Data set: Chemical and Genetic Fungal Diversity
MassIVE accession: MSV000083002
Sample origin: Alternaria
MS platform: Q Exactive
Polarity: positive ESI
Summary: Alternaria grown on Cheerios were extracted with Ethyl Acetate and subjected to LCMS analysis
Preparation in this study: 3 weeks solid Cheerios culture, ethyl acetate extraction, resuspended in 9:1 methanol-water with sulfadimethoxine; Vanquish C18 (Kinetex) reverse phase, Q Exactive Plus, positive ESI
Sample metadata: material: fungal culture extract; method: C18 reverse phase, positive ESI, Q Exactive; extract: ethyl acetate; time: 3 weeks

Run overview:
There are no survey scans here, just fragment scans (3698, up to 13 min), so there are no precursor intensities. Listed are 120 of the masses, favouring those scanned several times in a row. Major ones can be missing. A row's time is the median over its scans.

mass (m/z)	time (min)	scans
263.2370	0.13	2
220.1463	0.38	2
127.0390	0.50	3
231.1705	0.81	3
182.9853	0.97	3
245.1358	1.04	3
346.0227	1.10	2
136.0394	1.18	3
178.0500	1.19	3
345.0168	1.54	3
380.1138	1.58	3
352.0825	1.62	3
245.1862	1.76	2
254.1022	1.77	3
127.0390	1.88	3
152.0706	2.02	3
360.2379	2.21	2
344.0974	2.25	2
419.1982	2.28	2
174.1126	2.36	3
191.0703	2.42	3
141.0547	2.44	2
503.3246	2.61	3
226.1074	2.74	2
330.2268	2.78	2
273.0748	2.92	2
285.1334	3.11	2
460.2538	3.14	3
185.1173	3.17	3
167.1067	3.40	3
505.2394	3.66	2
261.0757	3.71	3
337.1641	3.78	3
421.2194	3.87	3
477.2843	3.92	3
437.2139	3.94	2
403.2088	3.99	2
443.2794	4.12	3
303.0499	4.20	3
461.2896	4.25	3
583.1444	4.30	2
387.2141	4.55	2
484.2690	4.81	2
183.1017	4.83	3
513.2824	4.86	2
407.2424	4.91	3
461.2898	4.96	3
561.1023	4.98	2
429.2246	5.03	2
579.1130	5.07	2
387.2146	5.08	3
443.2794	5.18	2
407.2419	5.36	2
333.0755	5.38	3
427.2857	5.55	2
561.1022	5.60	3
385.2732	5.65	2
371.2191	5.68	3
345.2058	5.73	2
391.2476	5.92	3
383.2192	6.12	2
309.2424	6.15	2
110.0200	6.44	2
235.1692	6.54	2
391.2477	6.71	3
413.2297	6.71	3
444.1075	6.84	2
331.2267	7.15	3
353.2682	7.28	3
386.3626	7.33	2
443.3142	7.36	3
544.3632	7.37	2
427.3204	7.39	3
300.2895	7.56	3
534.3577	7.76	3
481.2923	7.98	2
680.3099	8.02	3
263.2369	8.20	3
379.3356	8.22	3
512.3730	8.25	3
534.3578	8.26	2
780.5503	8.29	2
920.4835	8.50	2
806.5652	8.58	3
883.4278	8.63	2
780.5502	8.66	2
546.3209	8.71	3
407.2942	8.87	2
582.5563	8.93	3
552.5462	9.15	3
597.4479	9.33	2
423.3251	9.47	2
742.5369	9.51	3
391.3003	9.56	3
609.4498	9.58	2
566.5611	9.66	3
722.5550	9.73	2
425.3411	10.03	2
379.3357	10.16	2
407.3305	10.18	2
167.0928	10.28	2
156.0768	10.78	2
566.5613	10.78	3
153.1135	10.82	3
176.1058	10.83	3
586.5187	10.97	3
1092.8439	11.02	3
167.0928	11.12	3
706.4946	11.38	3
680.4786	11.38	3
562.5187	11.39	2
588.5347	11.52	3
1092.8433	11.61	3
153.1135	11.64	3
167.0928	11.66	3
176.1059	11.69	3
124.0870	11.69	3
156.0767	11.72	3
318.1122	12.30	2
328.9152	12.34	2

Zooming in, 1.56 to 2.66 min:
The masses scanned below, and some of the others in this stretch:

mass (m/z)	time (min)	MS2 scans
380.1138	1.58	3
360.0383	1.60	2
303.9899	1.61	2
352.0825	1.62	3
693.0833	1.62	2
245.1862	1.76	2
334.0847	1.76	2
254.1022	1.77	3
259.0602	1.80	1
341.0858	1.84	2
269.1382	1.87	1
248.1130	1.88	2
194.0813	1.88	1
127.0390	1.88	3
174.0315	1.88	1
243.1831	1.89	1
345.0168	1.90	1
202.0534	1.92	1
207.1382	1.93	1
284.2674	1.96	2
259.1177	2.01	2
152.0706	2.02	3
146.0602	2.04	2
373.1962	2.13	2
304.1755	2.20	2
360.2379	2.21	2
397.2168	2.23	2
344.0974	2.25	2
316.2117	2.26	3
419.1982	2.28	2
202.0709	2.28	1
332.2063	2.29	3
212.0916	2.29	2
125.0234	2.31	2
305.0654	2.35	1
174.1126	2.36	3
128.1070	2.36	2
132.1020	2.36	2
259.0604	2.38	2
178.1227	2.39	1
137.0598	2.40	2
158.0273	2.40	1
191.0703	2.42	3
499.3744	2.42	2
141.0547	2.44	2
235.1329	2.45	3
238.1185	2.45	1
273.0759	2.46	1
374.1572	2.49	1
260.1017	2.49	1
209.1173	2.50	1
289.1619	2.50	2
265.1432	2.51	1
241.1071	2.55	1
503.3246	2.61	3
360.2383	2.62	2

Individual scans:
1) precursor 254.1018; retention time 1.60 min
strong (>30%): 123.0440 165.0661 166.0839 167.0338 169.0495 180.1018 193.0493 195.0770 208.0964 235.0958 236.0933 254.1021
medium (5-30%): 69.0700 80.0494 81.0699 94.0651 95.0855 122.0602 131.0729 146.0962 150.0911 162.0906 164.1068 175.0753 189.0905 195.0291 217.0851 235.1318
Ion formula probably C12H16NO5+. A better scan would help confirm this. (p = 0.81).
Peaks:
  69.0700 C5H9+ (loss of C7H7NO5)
  80.0494 C5H6N+ (loss of C7H10O5)
  81.0699 C6H9+ (loss of C6H7NO5)
  94.0651 C6H8N+ (loss of C6H8O5)
  95.0855 C7H11+ (loss of C5H5NO5)
  122.0602 C7H8NO+ (loss of C5H8O4)
  123.0440 C7H7O2+ (loss of C5H9NO3)
  131.0729 C9H9N+•
  146.0962 C10H12N+ (loss of C2H4O5)
  150.0911 C9H12NO+ (loss of C3H4O4)
  162.0906 C10H12NO+ (loss of C2H4O4)
  164.1068 C10H14NO+ (loss of C2H2O4)
  167.0338 C8H7O4+ (loss of C4H9NO)
  169.0495 C8H9O4+ (loss of C4H7NO)
  175.0753 C11H11O2+ (loss of CH5NO3)
  180.1018 C10H14NO2+ (loss of C2H2O3)
  193.0493 C10H9O4+ (loss of C2H7NO)
  195.0291 C9H7O5+ (loss of C3H9N)
  208.0964 C11H14NO3+ (loss of CH2O2)
  254.1021 precursor
Structure candidates for C12H15NO5 [M+H]+, most likely first:
  O=C(O)CCCn1c(O)c2c(c1O)C1CCC2O1 (0.15)
  other (0.85)

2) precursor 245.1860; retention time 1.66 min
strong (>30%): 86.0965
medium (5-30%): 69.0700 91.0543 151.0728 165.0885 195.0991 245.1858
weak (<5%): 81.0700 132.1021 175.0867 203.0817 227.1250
C12H25N2O3+; most likely C12H24N2O3 as [M+H]+. No structure assigned. (p = 0.98). Class: Carboxylic acids and derivatives.
Peaks:
  69.0700 C5H9+ (loss of C7H16N2O3)
  86.0965 C5H12N+ (loss of C7H13NO3)
  91.0543 C7H7+
  245.1858 precursor
Structure candidates for C12H24N2O3 [M+H]+, most likely first:
  Isoleucylisoleucine, CCC(C)C(N)C(=O)NC(C(=O)O)C(C)CC (0.09)
  H-Leu-Ile-OH, CCC(C)C(NC(=O)C(N)CC(C)C)C(=O)O (0.08)
  Leucylleucine, CC(C)CC(N)C(=O)NC(CC(C)C)C(=O)O (0.07)
  H-Ile-Leu-OH, CCC(C)C(N)C(=O)NC(CC(C)C)C(=O)O (0.05)
  other (0.71)

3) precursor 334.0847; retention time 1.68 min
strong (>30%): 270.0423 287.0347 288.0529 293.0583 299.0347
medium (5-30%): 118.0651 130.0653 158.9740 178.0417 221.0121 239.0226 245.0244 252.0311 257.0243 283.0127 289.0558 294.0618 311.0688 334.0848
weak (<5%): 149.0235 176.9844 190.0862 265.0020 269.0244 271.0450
Small ions: 130.0653 C9H8N+, 118.0651 C8H8N+.

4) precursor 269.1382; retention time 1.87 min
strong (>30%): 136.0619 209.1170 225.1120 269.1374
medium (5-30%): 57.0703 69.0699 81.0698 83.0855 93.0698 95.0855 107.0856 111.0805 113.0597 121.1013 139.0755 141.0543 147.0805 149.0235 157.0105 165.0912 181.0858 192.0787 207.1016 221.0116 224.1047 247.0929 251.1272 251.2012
Composition C14H21O5+; not identified further. (p = 0.99).
Peaks:
  57.0703 C4H9+
  69.0699 C5H9+
  81.0698 C6H9+ (loss of C8H12O5)
  83.0855 C6H11+ (loss of C8H10O5)
  93.0698 C7H9+ (loss of C7H12O5)
  95.0855 C7H11+ (loss of C7H10O5)
  107.0856 C8H11+ (loss of C6H10O5)
  111.0805 C7H11O+ (loss of C7H10O4)
  113.0597 C6H9O2+ (loss of C8H12O3)
  139.0755 C8H11O2+ (loss of C6H10O3)
  141.0543 C7H9O3+ (loss of C7H12O2)
  147.0805 C10H11O+ (loss of C4H10O4)
  165.0912 C10H13O2+ (loss of C4H8O3)
  181.0858 C10H13O3+ (loss of C4H8O2)
  192.0787 C11H12O3+•
  207.1016 C12H15O3+ (loss of C2H6O2)
  209.1170 C12H17O3+ (loss of C2H4O2)
  224.1047 C12H16O4+•
  225.1120 C12H17O4+ (loss of C2H4O)
  251.1272 C14H19O4+ (loss of H2O)
  269.1374 precursor

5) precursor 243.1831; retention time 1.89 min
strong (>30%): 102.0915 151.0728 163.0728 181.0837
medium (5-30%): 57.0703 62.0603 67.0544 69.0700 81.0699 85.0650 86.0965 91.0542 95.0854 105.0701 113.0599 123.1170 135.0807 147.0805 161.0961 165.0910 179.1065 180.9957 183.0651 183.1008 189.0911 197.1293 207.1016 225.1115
Small ions: 123.1170 C9H15+, 105.0701 C8H9+, 102.0915 C5H12NO+, 95.0854 C7H11+, 91.0542 C7H7+, 86.0965 C5H12N+, 81.0699 C6H9+, 69.0700 C5H9+, 67.0544 C5H7+, 62.0603 C2H8NO+, 57.0703 C4H9+.

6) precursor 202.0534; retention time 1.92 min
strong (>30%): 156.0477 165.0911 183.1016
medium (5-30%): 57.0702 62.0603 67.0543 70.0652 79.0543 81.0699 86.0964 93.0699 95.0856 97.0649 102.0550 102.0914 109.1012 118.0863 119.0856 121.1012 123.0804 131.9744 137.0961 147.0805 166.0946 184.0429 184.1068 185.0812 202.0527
C8H12NO3S+; most likely C8H11NO3S as [M+H]+. No structure assigned. A better scan would help confirm this. (p = 0.77).
Peaks:
  57.0702 C4H9+ (loss of C4H3NO3S)
  62.0603 C2H8NO+ (loss of C6H4O2S)
  67.0543 C5H7+ (loss of C3H5NO3S)
  70.0652 C4H8N+ (loss of C4H4O3S)
  79.0543 C6H7+ (loss of C2H5NO3S)
  81.0699 C6H9+ (loss of C2H3NO3S)
  86.0964 C5H12N+ (loss of C3O3S)
  93.0699 C7H9+ (loss of CH3NO3S)
  95.0856 C7H11+ (loss of CHNO3S)
  97.0649 C6H9O+ (loss of C2H3NO2S)
  102.0550 C4H8NO2+ (loss of C4H4OS)
  102.0914 C5H12NO+ (loss of C3O2S)
  123.0804 C8H11O+ (loss of HNO2S)
  131.9744 C3H2NO3S+ (loss of C5H10)
  156.0477 C7H10NOS+ (loss of CH2O2)
  184.0429 C8H10NO2S+ (loss of H2O)
  202.0527 precursor

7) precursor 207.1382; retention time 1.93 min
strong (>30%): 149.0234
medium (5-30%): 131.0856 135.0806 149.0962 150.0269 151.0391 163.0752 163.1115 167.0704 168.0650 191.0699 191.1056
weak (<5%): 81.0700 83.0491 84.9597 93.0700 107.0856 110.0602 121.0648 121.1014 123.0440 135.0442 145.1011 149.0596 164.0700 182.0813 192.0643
Small ions: 163.1115 C11H15O+, 149.0962 C10H13O+, 135.0806 C9H11O+, 131.0856 C10H11+.

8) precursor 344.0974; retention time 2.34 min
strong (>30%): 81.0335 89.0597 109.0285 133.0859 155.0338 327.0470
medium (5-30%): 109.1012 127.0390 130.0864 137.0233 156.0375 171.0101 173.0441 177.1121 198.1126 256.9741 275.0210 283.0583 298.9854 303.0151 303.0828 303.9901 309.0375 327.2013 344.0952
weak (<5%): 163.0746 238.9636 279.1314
C14H18NO9+; most likely C14H14O9 as [M+NH4]+. No structure assigned. (p = 0.86).
Peaks:
  81.0335 C5H5O+
  89.0597 C4H9O2+
  109.0285 C6H5O2+
  109.1012 C8H13+
  127.0390 C6H7O3+
  133.0859 C6H13O3+
  137.0233 C7H5O3+
  155.0338 C7H7O4+ (loss of C7H11NO5)
  163.0746 C10H11O2+ (loss of C4H7NO7)
  173.0441 C7H9O5+ (loss of C7H9NO4)
  198.1126 C10H16NO3+ (loss of C4H2O6)
  344.0952 precursor

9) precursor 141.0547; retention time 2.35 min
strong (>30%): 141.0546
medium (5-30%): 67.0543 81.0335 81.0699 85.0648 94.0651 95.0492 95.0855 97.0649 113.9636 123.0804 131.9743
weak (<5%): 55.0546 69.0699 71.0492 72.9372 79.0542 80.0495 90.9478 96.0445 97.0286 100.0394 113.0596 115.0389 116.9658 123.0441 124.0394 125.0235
Composition C7H9O3+; not identified further. A better scan would help confirm this.

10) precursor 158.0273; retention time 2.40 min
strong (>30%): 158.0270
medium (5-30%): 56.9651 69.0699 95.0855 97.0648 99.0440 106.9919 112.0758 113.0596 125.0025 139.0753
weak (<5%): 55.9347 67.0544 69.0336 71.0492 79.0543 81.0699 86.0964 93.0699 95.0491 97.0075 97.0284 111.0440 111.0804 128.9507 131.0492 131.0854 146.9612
Ion formula probably C6H8NO2S+. This spectrum alone may not be enough to confirm it.

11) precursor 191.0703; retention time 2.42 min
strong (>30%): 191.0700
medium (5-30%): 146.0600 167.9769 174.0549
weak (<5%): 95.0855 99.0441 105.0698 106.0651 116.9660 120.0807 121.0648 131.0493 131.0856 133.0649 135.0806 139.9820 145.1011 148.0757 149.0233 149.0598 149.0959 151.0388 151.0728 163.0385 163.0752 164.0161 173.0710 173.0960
Likely calcium adduct ion: CaC5H15N2O3+. (p = 0.56)

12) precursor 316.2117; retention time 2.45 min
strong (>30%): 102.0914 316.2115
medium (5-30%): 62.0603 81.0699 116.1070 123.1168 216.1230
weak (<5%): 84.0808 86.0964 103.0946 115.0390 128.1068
[M+H]+ of C16H29NO5; a weak lead is COC(=O)CCC(=O)OCCN1C(C)(C)CC(O)CC1(C)C or something close to it. (p = 0.52). Class: Fatty Acyls.
Peaks:
  62.0603 C2H8NO+
  81.0699 C6H9+
  102.0914 C5H12NO+
  115.0390 C5H7O3+
  116.1070 C6H14NO+
  123.1168 C9H15+ (loss of C7H15NO5)
  216.1230 C10H18NO4+ (loss of C6H12O)
  316.2115 precursor
Structure candidates for C16H29NO5 [M+H]+, most likely first:
  COC(=O)CCC(=O)OCCN1C(C)(C)CC(O)CC1(C)C (0.21)
  C=C(CC(=O)OC)OOCCN1C(C)(C)CC(O)CC1(C)C (0.06)
  COC(=O)CCC(=O)OCCN1C(C)(C)CCC(O)C1(C)C (0.05)
  COC(=O)CCC(=O)OC1CC(C)(C)N(CCO)C(C)(C)C1 (in silico) (0.03)
  other (0.65)

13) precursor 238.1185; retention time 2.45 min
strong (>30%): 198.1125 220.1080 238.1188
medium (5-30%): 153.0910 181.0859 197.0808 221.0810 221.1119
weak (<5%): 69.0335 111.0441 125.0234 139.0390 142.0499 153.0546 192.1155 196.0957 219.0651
Ion formula probably C11H16N3O3+. A better scan would help confirm this. (p = 0.76).
Peaks:
  111.0441 C6H7O2+ (loss of C5H9N3O)
  139.0390 C7H7O3+ (loss of C4H9N3)
  153.0546 C8H9O3+ (loss of C3H7N3)
  153.0910 C9H13O2+ (loss of C2H3N3O)
  181.0859 C10H13O3+ (loss of CH3N3)
  198.1125 C10H16NO3+ (loss of CN2)
  220.1080 C11H14N3O2+ (loss of H2O)
  238.1188 precursor

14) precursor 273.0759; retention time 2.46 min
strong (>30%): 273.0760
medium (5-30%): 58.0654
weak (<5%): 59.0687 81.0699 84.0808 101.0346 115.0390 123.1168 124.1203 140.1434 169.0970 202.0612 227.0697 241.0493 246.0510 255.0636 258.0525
Ion formula probably C15H13O5+.

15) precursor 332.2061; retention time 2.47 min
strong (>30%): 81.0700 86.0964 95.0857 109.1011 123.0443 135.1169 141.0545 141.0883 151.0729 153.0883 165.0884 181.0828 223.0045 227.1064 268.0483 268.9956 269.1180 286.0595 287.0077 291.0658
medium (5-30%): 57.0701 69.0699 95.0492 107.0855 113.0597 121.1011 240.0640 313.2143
Ion formula probably C16H30NO6+. A better scan would help confirm this. Some main peaks are unassigned, so the spectrum may be mixed.

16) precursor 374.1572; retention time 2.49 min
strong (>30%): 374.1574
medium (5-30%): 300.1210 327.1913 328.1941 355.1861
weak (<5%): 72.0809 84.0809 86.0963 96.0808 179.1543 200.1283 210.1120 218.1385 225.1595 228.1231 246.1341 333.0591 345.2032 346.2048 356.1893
Ion formula probably C18H25NNaO6+. A better scan would help confirm this.

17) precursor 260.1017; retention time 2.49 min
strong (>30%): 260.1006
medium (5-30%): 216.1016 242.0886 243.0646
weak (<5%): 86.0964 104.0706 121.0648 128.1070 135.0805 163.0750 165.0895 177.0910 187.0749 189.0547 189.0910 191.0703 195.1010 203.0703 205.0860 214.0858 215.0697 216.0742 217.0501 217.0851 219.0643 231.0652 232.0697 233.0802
Small ions: 135.0805 C9H11O+, 128.1070 C7H14NO+, 121.0648 C8H9O+, 104.0706 C4H10NO2+, 86.0964 C5H12N+.

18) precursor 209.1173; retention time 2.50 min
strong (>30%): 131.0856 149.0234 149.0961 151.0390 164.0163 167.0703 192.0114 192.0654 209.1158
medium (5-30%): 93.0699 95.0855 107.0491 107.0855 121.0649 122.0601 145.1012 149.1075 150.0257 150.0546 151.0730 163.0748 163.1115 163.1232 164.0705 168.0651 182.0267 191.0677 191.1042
Precursor loses C3H6 to 167.0703, CH2O2 to 163.1115, C2H4O2 to 149.0961, CH2O2 + H2O to 145.1012. Small ions: 163.1232 C10H15N2+, 163.1115 C11H15O+, 150.0546 C8H8NO2+, 149.1075 C9H13N2+, 149.0961 C10H13O+, 145.1012 C11H13+, 131.0856 C10H11+, 121.0649 C8H9O+, 107.0855 C8H11+, 107.0491 C7H7O+, 95.0855 C7H11+, 93.0699 C7H9+.

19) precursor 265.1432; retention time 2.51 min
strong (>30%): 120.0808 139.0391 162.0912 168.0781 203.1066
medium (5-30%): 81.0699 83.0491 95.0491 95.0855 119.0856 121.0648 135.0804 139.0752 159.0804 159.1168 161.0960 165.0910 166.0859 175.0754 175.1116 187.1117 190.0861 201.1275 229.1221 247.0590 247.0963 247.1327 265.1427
Precursor loses H2O to 247.1327, CH2O2 + H2O to 201.1275. Small ions: 165.0910 C10H13O2+, 159.1168 C12H15+, 139.0391 C7H7O3+, 135.0804 C9H11O+, 121.0648 C8H9O+, 120.0808 C8H10N+, 119.0856 C9H11+, 95.0855 C7H11+, 95.0491 C6H7O+, 83.0491 C5H7O+, 81.0699 C6H9+. Possible markers: 120.0808 (phenylalanine immonium).

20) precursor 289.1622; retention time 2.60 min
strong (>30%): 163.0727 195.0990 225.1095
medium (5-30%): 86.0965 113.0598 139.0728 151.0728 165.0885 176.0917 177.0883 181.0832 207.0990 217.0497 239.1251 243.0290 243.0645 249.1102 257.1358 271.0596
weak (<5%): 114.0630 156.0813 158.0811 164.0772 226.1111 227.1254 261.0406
C10H21N6O4+; most likely C10H20N6O4 as [M+H]+. No structure assigned.

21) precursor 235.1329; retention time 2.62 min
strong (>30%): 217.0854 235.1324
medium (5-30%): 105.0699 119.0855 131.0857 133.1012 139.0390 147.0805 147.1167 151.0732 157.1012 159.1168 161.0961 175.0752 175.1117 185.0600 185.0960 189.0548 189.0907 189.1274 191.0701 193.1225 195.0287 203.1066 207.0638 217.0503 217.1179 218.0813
Composition C14H19O3+; not identified further. (p = 0.99).
Peaks:
  105.0699 C8H9+ (loss of C6H10O3)
  119.0855 C9H11+ (loss of C5H8O3)
  131.0857 C10H11+ (loss of C4H8O3)
  133.1012 C10H13+ (loss of C4H6O3)
  139.0390 C7H7O3+ (loss of C7H12)
  147.0805 C10H11O+ (loss of C4H8O2)
  147.1167 C11H15+ (loss of C3H4O3)
  157.1012 C12H13+ (loss of C2H6O3)
  159.1168 C12H15+ (loss of C2H4O3)
  161.0961 C11H13O+ (loss of C3H6O2)
  175.0752 C11H11O2+ (loss of C3H8O)
  175.1117 C12H15O+ (loss of C2H4O2)
  185.0960 C13H13O+
  189.0907 C12H13O2+ (loss of C2H6O)
  189.1274 C13H17O+ (loss of CH2O2)
  191.0701 C11H11O3+ (loss of C3H8)
  193.1225 C12H17O2+ (loss of C2H2O)
  203.1066 C13H15O2+ (loss of CH4O)
  235.1324 precursor
Structure candidates for C14H18O3 [M+H]+, most likely first:
  CC1=CC2C(C(C)C)CC1C1C(=O)OC(=O)C21 (0.18)
  CC1CC2OC(=O)C(C)C2CC2C(=O)C=CC12 (0.03)
  other (0.79)

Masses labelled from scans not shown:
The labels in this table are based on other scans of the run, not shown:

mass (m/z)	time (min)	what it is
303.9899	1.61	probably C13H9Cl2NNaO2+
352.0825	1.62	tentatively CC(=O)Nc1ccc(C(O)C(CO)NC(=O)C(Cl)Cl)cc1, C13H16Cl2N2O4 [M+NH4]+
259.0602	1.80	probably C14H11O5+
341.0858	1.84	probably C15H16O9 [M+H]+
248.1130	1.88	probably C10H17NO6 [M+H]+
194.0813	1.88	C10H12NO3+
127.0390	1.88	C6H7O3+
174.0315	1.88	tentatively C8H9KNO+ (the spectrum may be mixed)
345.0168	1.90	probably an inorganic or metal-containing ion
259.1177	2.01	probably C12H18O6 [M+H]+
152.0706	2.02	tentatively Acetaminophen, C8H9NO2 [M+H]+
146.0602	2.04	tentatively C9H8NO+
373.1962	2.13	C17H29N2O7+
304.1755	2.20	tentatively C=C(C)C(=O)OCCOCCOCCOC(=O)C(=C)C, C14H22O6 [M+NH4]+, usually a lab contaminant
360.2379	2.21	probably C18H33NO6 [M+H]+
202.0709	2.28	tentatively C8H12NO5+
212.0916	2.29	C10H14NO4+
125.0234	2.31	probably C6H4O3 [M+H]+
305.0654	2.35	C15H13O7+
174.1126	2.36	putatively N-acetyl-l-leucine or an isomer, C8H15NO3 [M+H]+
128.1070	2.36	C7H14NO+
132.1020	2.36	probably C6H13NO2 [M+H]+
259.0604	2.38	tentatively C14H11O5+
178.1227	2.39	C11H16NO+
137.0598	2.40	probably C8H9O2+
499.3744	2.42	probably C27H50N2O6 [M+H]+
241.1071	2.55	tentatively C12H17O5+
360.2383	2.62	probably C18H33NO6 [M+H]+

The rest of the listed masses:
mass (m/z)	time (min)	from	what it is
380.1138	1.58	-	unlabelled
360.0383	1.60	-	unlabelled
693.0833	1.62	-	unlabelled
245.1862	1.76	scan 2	probably C12H24N2O3 [M+H]+
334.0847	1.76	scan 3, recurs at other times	unlabelled (perhaps background, or a peak's tail)
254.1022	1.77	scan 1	tentatively C12H16NO5+
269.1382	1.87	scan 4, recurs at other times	C14H21O5+ (perhaps background, or a peak's tail)
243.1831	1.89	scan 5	unlabelled
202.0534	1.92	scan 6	probably C8H11NO3S [M+H]+
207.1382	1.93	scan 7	unlabelled
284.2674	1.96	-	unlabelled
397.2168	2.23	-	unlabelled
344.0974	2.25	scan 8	probably C14H14O9 [M+NH4]+
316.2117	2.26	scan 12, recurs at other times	tentatively COC(=O)CCC(=O)OCCN1C(C)(C)CC(O)CC1(C)C or an isomer, C16H29NO5 [M+H]+, usually a lab contaminant (perhaps background, or a peak's tail)
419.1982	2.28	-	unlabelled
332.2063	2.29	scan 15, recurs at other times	tentatively C16H30NO6+ (the spectrum may be mixed) (perhaps background, or a peak's tail)
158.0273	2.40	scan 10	tentatively C6H8NO2S+
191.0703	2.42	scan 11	probably a calcium adduct ion
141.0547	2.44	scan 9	probably C7H9O3+
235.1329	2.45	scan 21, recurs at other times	C14H19O3+ (perhaps background, or a peak's tail)
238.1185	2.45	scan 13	tentatively C11H16N3O3+
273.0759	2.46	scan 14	tentatively C15H13O5+
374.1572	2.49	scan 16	tentatively C18H25NNaO6+
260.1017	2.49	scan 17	unlabelled
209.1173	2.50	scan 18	unlabelled
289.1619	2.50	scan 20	probably C10H20N6O4 [M+H]+
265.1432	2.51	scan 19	unlabelled
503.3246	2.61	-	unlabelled